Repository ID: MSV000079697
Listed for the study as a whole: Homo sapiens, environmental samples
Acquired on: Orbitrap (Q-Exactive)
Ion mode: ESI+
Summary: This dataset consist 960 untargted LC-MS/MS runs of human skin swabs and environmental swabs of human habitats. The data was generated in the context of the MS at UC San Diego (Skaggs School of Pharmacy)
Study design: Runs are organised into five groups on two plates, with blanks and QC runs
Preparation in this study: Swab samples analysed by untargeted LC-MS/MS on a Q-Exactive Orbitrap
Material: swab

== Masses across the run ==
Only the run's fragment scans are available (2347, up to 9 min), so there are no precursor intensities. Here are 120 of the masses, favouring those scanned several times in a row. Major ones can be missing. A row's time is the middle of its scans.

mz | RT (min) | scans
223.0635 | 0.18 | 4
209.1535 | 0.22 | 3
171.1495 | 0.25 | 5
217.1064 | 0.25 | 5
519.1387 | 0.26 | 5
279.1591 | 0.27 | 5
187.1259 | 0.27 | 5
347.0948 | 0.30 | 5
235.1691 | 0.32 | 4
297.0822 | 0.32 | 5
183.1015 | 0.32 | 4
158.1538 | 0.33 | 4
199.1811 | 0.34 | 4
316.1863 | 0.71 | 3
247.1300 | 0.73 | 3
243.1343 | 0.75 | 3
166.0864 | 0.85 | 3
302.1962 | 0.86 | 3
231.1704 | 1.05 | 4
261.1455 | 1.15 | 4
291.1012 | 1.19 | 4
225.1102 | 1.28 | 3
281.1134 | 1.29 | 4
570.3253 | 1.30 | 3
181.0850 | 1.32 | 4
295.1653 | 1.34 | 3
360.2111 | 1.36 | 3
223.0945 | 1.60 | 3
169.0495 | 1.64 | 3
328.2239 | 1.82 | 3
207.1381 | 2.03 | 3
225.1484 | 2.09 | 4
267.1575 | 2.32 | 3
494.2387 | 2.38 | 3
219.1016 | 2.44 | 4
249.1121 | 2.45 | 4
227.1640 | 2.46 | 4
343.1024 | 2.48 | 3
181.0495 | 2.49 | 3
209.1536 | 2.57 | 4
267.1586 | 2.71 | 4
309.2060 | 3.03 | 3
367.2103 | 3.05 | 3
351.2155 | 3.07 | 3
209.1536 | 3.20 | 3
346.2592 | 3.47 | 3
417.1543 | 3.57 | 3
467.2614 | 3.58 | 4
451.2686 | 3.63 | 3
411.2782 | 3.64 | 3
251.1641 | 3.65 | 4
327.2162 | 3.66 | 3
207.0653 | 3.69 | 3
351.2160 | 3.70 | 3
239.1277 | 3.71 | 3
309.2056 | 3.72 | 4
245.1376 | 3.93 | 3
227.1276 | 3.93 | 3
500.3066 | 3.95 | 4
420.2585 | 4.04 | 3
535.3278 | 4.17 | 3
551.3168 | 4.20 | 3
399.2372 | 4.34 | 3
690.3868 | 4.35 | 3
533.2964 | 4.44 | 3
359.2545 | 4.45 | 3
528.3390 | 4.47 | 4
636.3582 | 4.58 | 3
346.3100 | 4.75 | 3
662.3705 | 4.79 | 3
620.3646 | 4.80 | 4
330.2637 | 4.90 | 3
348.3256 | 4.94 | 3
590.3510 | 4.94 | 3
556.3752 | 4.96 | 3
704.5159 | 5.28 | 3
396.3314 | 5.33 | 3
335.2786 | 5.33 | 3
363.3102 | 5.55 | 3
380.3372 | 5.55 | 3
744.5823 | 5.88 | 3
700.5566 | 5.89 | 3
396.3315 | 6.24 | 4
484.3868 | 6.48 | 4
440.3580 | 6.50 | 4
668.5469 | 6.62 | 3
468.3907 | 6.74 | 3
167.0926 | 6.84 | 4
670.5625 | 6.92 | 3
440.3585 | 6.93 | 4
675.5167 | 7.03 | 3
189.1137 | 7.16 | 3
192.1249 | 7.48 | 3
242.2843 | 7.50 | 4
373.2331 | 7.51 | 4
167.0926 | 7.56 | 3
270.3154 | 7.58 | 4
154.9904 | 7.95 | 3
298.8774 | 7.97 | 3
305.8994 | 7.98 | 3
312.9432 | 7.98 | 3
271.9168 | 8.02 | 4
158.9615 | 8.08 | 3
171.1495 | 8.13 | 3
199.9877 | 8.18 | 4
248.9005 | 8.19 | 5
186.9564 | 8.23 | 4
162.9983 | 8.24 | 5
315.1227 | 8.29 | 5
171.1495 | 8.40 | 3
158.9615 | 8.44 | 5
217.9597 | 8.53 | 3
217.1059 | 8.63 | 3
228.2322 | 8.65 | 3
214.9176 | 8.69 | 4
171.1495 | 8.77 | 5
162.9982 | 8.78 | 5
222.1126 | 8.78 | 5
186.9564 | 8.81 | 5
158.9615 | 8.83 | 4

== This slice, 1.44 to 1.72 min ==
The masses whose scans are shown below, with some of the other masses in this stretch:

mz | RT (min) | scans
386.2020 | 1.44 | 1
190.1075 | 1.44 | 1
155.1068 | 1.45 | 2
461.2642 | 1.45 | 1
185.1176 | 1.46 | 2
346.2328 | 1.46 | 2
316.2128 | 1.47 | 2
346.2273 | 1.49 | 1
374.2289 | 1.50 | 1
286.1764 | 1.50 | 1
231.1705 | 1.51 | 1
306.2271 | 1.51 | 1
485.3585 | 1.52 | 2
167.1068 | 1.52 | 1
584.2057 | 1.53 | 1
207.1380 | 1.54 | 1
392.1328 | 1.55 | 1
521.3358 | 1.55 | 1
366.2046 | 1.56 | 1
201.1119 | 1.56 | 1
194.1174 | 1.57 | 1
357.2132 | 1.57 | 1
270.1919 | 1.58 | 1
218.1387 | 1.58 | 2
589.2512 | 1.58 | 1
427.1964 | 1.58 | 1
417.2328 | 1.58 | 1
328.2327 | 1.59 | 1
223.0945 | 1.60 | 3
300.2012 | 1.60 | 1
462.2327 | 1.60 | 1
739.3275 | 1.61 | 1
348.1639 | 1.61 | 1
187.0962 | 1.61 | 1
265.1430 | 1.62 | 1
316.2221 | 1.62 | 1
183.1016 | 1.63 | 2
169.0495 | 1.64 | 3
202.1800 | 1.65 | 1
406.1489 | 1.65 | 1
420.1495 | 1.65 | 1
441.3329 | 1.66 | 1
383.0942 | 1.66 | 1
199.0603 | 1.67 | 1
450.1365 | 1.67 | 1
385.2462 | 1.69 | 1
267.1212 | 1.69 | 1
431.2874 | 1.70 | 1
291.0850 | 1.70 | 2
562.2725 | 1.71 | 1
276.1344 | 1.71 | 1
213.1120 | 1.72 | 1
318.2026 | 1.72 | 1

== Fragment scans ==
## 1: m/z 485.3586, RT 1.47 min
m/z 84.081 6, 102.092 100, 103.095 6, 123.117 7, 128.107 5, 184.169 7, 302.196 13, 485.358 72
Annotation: [M+H]+ of C26H48N2O6, probably CC1(C)CC(OC(=O)CCC(=O)OC2CC(C)(C)N(CCO)C(C)(C)C2)CC(C)(C)N1CCO.
Possible structures for C26H48N2O6 [M+H]+ (probability):
- CC1(C)CC(OC(=O)CCC(=O)OC2CC(C)(C)N(CCO)C(C)(C)C2)CC(C)(C)N1CCO 72%
- CCON1C(C)(C)CC(OC(=O)CCC(=O)OC2CC(C)(C)N(OCC)C(C)(C)C2)CC1(C)C 4%
- other 24%
Peak assignments:
- 485.358 C26H49N2O6+ (precursor)
- 302.196 C15H28NO5+
- 184.169 C11H22NO+
- 128.107 C7H14NO+
- 123.117 C9H15+
- 102.092 C5H12NO+
- 84.081 C5H10N+ tetrahydropyridinium (piperidine type)

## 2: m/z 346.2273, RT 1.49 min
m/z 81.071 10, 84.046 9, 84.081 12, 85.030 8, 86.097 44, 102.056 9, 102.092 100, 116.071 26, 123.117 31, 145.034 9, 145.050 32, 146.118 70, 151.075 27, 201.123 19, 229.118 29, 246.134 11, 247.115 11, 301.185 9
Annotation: Small ions: 146.118 C7H16NO2+, 123.117 C9H15+, 116.071 C5H10NO2+, 102.092 C5H12NO+, 86.097 C5H12N+, 84.081 C5H10N+.

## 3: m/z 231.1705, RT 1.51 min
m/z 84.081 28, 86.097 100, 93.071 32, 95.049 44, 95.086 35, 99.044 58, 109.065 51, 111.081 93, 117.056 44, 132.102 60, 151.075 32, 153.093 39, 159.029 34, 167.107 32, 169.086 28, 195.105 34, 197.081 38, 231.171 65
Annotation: Ion formula probably C11H23N2O3+.

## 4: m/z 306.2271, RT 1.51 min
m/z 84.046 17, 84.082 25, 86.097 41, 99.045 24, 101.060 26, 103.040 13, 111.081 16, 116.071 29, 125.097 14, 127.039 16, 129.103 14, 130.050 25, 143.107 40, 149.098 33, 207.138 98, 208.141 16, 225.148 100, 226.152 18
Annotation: Candidate ion formulas, none certain: C15H32NO5+ 0.58. Under C15H32NO5+: assigned ions: 225.148 C13H21O3+, 207.138 C13H19O2+, 143.107 C8H15O2+, 127.039 C6H7O3+, 125.097 C8H13O+, 111.081 C7H11O+, 103.040 C4H7O3+, 101.060 C5H9O2+, 99.045 C5H7O2+.

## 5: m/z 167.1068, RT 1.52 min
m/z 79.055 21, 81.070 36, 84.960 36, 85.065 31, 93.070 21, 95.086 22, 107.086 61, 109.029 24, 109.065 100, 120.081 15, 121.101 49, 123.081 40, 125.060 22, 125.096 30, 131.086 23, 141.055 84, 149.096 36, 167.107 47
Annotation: Precursor loses H2O to 149.096, C2H2O to 125.096, CH2O2 to 121.101, C2H4O2 to 107.086. Small ions: 149.096 C10H13O+, 125.096 C8H13O+, 125.060 C7H9O2+, 123.081 C8H11O+, 121.101 C9H13+, 120.081 C8H10N+, 109.065 C7H9O+, 109.029 C6H5O2+, 107.086 C8H11+, 95.086 C7H11+, 93.070 C7H9+, 85.065 C5H9O+, 81.070 C6H9+, 79.055 C6H7+.

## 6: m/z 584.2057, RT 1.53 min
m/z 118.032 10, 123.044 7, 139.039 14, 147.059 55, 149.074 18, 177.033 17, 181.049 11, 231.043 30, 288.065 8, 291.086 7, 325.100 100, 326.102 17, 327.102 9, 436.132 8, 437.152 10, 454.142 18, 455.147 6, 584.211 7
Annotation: C21H38N5O10S2+; most likely C21H37N5O10S2 as [M+H]+. No structure assigned. Class: Carboxylic acids and derivatives.
Possible structures for C21H37N5O10S2 [M+H]+ (probability):
- CC(C)(CO)C(O)C(=O)NCCC(=O)NCCSSCC(NC(=O)CCC(N)C(=O)O)C(=O)NCC(=O)O (in silico) 20%
- other 80%
Peak assignments:
- 584.211 C21H38N5O10S2+ (precursor)
- 454.142 C15H28N5O7S2+
- 231.043 C8H11N2O4S+
- 181.049 C7H7N3O3+•
- 149.074 C5H13N2OS+
- 147.059 C5H11N2OS+
- 139.039 C7H7O3+
- 123.044 C7H7O2+
- 118.032 C4H8NOS+

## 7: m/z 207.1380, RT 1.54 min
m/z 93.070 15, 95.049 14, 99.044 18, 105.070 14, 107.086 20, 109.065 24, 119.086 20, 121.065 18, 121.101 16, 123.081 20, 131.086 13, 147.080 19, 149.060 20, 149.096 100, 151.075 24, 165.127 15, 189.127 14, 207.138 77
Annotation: Precursor loses H2O to 189.127, C2H2O to 165.127, C4H8 to 151.075. Small ions: 165.127 C11H17O+, 149.096 C10H13O+, 131.086 C10H11+, 123.081 C8H11O+, 121.101 C9H13+, 121.065 C8H9O+, 119.086 C9H11+, 109.065 C7H9O+, 107.086 C8H11+, 105.070 C8H9+, 99.044 C5H7O2+, 95.049 C6H7O+, 93.070 C7H9+.

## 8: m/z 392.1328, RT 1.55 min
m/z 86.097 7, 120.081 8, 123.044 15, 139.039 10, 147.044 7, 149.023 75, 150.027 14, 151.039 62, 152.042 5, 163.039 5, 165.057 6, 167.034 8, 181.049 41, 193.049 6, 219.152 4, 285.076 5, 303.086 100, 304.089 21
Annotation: C19H22NO8+; most likely C19H18O8 as [M+NH4]+. No structure assigned.
Peak assignments:
- 303.086 C16H15O6+
- 285.076 C16H13O5+
- 193.049 C10H9O4+
- 181.049 C9H9O4+
- 167.034 C8H7O4+
- 163.039 C9H7O3+
- 151.039 C8H7O3+
- 149.023 C8H5O3+
- 147.044 C9H7O2+
- 139.039 C7H7O3+
- 123.044 C7H7O2+

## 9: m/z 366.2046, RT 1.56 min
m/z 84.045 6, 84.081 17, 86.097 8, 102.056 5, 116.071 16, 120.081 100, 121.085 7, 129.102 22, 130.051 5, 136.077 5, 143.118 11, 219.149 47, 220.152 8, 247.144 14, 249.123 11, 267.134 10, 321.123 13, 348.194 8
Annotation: Small ions: 143.118 C7H15N2O+, 129.102 C6H13N2O+, 120.081 C8H10N+, 116.071 C5H10NO2+, 86.097 C5H12N+, 84.081 C5H10N+, 84.045 C4H6NO+.

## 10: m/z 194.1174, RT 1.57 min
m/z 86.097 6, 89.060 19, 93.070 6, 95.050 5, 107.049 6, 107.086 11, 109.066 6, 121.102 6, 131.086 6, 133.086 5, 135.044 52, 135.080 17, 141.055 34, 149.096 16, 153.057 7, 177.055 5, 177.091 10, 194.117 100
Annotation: C11H16NO2+; most likely C11H15NO2 as [M+H]+. No structure assigned.
Peak assignments:
- 194.117 C11H16NO2+ (precursor)
- 177.091 C11H13O2+
- 149.096 C10H13O+
- 135.080 C9H11O+
- 135.044 C8H7O2+
- 131.086 C10H11+
- 121.102 C9H13+
- 107.086 C8H11+
- 107.049 C7H7O+
- 93.070 C7H9+
- 86.097 C5H12N+

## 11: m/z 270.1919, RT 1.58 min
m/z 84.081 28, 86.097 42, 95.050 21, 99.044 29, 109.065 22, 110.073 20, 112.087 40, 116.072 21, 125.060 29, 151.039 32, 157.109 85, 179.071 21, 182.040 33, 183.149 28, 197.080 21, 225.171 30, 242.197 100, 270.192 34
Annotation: Precursor loses CO to 242.197, CH3NO to 225.171. Small ions: 157.109 C6H13N4O+, 112.087 C5H10N3+.

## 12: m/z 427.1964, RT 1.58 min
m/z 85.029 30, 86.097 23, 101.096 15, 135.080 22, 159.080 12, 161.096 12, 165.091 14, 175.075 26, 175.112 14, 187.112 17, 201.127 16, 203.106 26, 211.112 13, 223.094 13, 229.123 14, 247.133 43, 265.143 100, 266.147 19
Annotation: Precursor loses C6H10O5 to 265.143, C6H12O6 to 247.133. Small ions: 135.080 C9H11O+, 101.096 C6H13O+, 86.097 C5H12N+, 85.029 C4H5O2+.

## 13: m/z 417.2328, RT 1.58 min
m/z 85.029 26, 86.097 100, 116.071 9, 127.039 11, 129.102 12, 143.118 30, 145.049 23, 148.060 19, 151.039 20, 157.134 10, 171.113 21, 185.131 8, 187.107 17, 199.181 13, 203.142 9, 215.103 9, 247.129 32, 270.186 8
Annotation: C18H33N4O7+; most likely C18H32N4O7 as [M+H]+. No structure assigned. A better scan would help confirm this.
Peak assignments:
- 247.129 C10H19N2O5+
- 215.103 C9H15N2O4+
- 199.181 C11H23N2O+
- 187.107 C8H15N2O3+
- 171.113 C8H15N2O2+
- 157.134 C8H17N2O+
- 151.039 C8H7O3+
- 148.060 C5H10NO4+
- 145.049 C6H9O4+
- 143.118 C7H15N2O+
- 129.102 C6H13N2O+
- 127.039 C6H7O3+
- 116.071 C5H10NO2+
- 86.097 C5H12N+
- 85.029 C4H5O2+

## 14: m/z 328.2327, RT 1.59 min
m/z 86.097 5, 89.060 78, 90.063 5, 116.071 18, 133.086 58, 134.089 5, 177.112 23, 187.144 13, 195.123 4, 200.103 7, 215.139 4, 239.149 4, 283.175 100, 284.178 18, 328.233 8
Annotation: [M+NH4]+ of C14H30O7; best candidate, uncertain: CCOCCOCCOCCOCCOCCOCCO. Class: Organooxygen compounds.
Possible structures for C14H30O7 [M+NH4]+ (probability):
- CCOCCOCCOCCOCCOCCOCCO 60%
- other 40%
Peak assignments:
- 328.233 C14H34NO7+ (precursor)
- 283.175 C12H27O7+
- 195.123 C8H19O5+
- 177.112 C8H17O4+
- 133.086 C6H13O3+
- 89.060 C4H9O2+

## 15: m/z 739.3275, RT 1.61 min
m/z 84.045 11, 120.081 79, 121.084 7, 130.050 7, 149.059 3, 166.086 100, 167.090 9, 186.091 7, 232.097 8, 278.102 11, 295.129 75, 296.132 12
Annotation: Small ions: 130.050 C5H8NO3+, 120.081 C8H10N+, 84.045 C4H6NO+.

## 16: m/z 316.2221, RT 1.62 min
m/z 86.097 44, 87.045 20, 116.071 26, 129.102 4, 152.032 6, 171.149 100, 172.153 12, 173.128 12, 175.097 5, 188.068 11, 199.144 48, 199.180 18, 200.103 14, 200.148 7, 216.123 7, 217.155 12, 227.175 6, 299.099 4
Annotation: C15H30N3O4+; most likely C15H29N3O4 as [M+H]+. No structure assigned. A better scan would help confirm this.
Possible structures for C15H29N3O4 [M+H]+ (probability):
- Leu-Leu-Ala, CC(C)CC(N)C(=O)NC(CC(C)C)C(=O)NC(C)C(=O)O 11%
- Leu-Ile-Ala, CCC(C)C(NC(=O)C(N)CC(C)C)C(=O)NC(C)C(=O)O 5%
- Ile-Leu-Ala, CCC(C)C(N)C(=O)NC(CC(C)C)C(=O)NC(C)C(=O)O 4%
- Ile-Ile-Ala, CCC(C)C(N)C(=O)NC(C(=O)NC(C)C(=O)O)C(C)CC 4%
- other 76%
Peak assignments:
- 227.175 C12H23N2O2+
- 217.155 C10H21N2O3+
- 216.123 C10H18NO4+
- 200.103 C8H14N3O3+
- 199.180 C11H23N2O+
- 199.144 C10H19N2O2+
- 175.097 C8H15O4+
- 173.128 C8H17N2O2+
- 171.149 C9H19N2O+
- 116.071 C5H10NO2+
- 87.045 C4H7O2+
- 86.097 C5H12N+

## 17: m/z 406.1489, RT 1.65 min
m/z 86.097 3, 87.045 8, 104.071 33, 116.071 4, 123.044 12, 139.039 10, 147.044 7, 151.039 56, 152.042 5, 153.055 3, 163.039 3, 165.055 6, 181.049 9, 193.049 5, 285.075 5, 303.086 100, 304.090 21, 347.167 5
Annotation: C20H24NO8+; most likely C20H23NO8 as [M+H]+. No structure assigned.
Possible structures for C20H23NO8 [M+H]+ (probability):
- O=C(O)CCCNCc1c(O)cc(O)c2c1OC(c1ccc(O)c(O)c1)C(O)C2 (in silico) 20%
- other 80%
Peak assignments:
- 303.086 C16H15O6+
- 193.049 C10H9O4+
- 181.049 C9H9O4+
- 165.055 C9H9O3+
- 151.039 C8H7O3+
- 147.044 C9H7O2+
- 139.039 C7H7O3+
- 123.044 C7H7O2+
- 104.071 C4H10NO2+
- 87.045 C4H7O2+

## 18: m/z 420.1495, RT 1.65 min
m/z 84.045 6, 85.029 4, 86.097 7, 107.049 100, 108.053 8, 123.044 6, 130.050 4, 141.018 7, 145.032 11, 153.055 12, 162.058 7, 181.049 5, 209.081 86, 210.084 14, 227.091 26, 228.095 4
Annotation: C17H26NO11+; most likely C17H22O11 as [M+NH4]+. No structure assigned. Class: Organooxygen compounds.
Peak assignments:
- 227.091 C11H15O5+
- 209.081 C11H13O4+
- 181.049 C9H9O4+
- 153.055 C8H9O3+
- 141.018 C6H5O4+
- 123.044 C7H7O2+
- 107.049 C7H7O+

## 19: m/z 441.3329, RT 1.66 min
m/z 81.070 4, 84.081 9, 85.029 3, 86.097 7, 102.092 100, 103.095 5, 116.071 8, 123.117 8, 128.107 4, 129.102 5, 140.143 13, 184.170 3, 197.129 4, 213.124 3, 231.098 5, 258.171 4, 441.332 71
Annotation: C24H45N2O5+; most likely C24H44N2O5 as [M+H]+. No structure assigned.
Possible structures for C24H44N2O5 [M+H]+ (probability):
- CC1(C)CC(OC(=O)CCC(=O)OC2CC(C)(C)N(CCO)C(C)(C)C2)CC(C)(C)N1 (in silico) 16%
- other 84%
Peak assignments:
- 441.332 C24H45N2O5+ (precursor)
- 231.098 C9H15N2O5+
- 140.143 C9H18N+
- 129.102 C6H13N2O+
- 128.107 C7H14NO+
- 123.117 C9H15+
- 116.071 C5H10NO2+
- 102.092 C5H12NO+
- 86.097 C5H12N+
- 84.081 C5H10N+
- 81.070 C6H9+

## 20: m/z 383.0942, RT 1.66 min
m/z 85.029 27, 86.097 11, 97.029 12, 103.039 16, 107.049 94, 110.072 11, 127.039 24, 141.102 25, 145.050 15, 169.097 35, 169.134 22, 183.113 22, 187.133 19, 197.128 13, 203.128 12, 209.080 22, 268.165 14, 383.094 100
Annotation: Candidate ion formulas, none certain: C12H19N2O12+ 0.24. Small ions: 169.134 C9H17N2O+, 169.097 C8H13N2O2+, 141.102 C7H13N2O+, 127.039 C6H7O3+, 107.049 C7H7O+, 103.039 C4H7O3+, 97.029 C5H5O2+, 86.097 C5H12N+, 85.029 C4H5O2+.

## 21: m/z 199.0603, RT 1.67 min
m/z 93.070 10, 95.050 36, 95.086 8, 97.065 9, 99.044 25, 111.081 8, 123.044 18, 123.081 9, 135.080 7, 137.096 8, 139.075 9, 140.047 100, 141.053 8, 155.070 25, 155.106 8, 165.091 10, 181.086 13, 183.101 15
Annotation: C9H11O5+; most likely C9H10O5 as [M+H]+. No structure assigned.
Possible structures for C9H10O5 [M+H]+ (probability):
- Syringic acid, COc1cc(C(=O)O)cc(OC)c1O 12%
- 3-Hydroxy-4,5-dimethoxybenzoic acid, COc1cc(C(=O)O)cc(O)c1OC 9%
- other 79%
Peak assignments:
- 155.070 C8H11O3+
- 140.047 C7H8O3+•
- 123.044 C7H7O2+
- 111.081 C7H11O+
- 99.044 C5H7O2+
- 97.065 C6H9O+
- 95.050 C6H7O+
- 93.070 C7H9+

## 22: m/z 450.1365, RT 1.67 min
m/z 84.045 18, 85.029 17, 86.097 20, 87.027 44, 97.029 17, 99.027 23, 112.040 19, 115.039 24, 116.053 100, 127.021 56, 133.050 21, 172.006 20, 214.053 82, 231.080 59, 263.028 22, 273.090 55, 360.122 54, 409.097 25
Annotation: C17H28N3O7S2+; most likely C17H27N3O7S2 as [M+H]+. No structure assigned.
Peak assignments:
- 409.097 C14H23N3O7S2+•
- 360.122 C14H22N3O6S+
- 273.090 C11H17N2O4S+
- 263.028 C9H13NO4S2+•
- 231.080 C9H15N2O3S+
- 214.053 C9H12NO3S+
- 172.006 C6H6NO3S+
- 133.050 C5H9O4+
- 127.021 C6H7OS+
- 116.053 C5H10NS+
- 115.039 C5H7O3+
- 112.040 C5H6NO2+
- 99.027 C5H7S+
- 97.029 C5H5O2+
- 87.027 C4H7S+
- 86.097 C5H12N+
- 85.029 C4H5O2+
- 84.045 C4H6NO+

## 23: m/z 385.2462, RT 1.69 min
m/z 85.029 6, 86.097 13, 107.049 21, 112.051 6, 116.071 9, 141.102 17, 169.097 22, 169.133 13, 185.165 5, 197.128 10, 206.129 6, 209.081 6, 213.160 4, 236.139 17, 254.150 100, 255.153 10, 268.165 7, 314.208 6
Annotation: Small ions: 141.102 C7H13N2O+, 116.071 C5H10NO2+, 112.051 C4H6N3O+, 107.049 C7H7O+, 86.097 C5H12N+, 85.029 C4H5O2+.

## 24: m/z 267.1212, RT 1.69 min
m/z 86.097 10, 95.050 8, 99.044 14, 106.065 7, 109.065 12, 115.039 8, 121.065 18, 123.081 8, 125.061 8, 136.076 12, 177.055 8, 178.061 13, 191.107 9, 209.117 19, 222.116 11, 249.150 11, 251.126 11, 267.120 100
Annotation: Small ions: 136.076 C8H10NO+, 123.081 C8H11O+, 121.065 C8H9O+, 115.039 C5H7O3+, 109.065 C7H9O+, 106.065 C7H8N+, 99.044 C5H7O2+, 95.050 C6H7O+, 86.097 C5H12N+.

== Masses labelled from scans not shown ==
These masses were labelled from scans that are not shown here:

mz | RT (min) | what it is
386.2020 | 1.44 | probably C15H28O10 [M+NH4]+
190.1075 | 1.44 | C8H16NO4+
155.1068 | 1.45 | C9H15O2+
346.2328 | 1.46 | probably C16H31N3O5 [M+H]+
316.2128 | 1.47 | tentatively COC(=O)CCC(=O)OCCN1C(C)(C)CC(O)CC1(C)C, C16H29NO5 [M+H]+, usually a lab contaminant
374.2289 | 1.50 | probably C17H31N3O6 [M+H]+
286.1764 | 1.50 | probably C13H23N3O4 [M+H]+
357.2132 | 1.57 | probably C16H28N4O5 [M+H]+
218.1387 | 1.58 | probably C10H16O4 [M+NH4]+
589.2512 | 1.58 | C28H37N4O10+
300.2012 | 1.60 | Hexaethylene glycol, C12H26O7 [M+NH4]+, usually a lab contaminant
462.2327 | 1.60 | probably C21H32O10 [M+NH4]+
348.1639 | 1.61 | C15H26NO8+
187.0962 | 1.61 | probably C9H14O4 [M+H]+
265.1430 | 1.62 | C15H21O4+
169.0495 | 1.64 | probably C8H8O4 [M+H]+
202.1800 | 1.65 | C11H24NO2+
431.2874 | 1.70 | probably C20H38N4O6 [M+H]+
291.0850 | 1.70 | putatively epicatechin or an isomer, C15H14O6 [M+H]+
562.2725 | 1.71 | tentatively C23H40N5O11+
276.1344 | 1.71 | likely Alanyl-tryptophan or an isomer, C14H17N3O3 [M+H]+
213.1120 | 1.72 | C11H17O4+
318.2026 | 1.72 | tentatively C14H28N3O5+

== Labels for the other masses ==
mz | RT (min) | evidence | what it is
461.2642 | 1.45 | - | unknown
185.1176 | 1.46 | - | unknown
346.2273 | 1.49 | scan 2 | unknown
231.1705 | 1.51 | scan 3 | tentatively C11H23N2O3+
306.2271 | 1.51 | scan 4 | unknown
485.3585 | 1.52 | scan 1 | likely CC1(C)CC(OC(=O)CCC(=O)OC2CC(C)(C)N(CCO)C(C)(C)C2)CC(C)(C)N1CCO, C26H48N2O6 [M+H]+, usually a lab contaminant
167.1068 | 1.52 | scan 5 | unknown
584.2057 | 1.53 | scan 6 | probably C21H37N5O10S2 [M+H]+
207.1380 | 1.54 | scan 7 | unknown
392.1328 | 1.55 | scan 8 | probably C19H18O8 [M+NH4]+
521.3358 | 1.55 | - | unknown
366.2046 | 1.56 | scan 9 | unknown
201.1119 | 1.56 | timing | probably [M+H]+ of the molecule that gives 218.1387 (C10H16O4)
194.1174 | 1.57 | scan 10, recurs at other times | probably C11H15NO2 [M+H]+ (perhaps background, or a peak's tail)
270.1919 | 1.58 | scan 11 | unknown
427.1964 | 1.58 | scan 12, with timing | probably [M+H-H2O]+ of the molecule that gives 462.2327 (C21H32O10)
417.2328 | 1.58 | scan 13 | probably C18H32N4O7 [M+H]+
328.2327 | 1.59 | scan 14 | tentatively CCOCCOCCOCCOCCOCCOCCO, C14H30O7 [M+NH4]+, usually a lab contaminant
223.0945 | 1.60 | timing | probably [M+Na]+ of the molecule that gives 218.1387 (C10H16O4)
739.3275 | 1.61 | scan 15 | unknown
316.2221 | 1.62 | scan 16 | probably C15H29N3O4 [M+H]+
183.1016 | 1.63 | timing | probably [M+H-H2O]+ of the molecule that gives 218.1387 (C10H16O4)
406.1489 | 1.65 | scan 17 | probably C20H23NO8 [M+H]+
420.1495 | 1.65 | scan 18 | probably C17H22O11 [M+NH4]+
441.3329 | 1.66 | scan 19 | probably C24H44N2O5 [M+H]+
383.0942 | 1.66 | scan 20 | unknown
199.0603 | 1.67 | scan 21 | probably C9H10O5 [M+H]+
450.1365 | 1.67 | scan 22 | probably C17H27N3O7S2 [M+H]+
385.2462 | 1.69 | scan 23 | unknown
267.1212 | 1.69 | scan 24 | unknown

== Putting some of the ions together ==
- At 1.58 min, 4 masses probably come from one molecule, C10H16O4: 218.1387 [M+NH4]+, 201.1119 [M+H]+, 223.0945 [M+Na]+ and 183.1016 [M+H-H2O]+.
- At 1.60 min, 2 masses probably come from one molecule, C21H32O10: 462.2327 [M+NH4]+ and 427.1964 [M+H-H2O]+.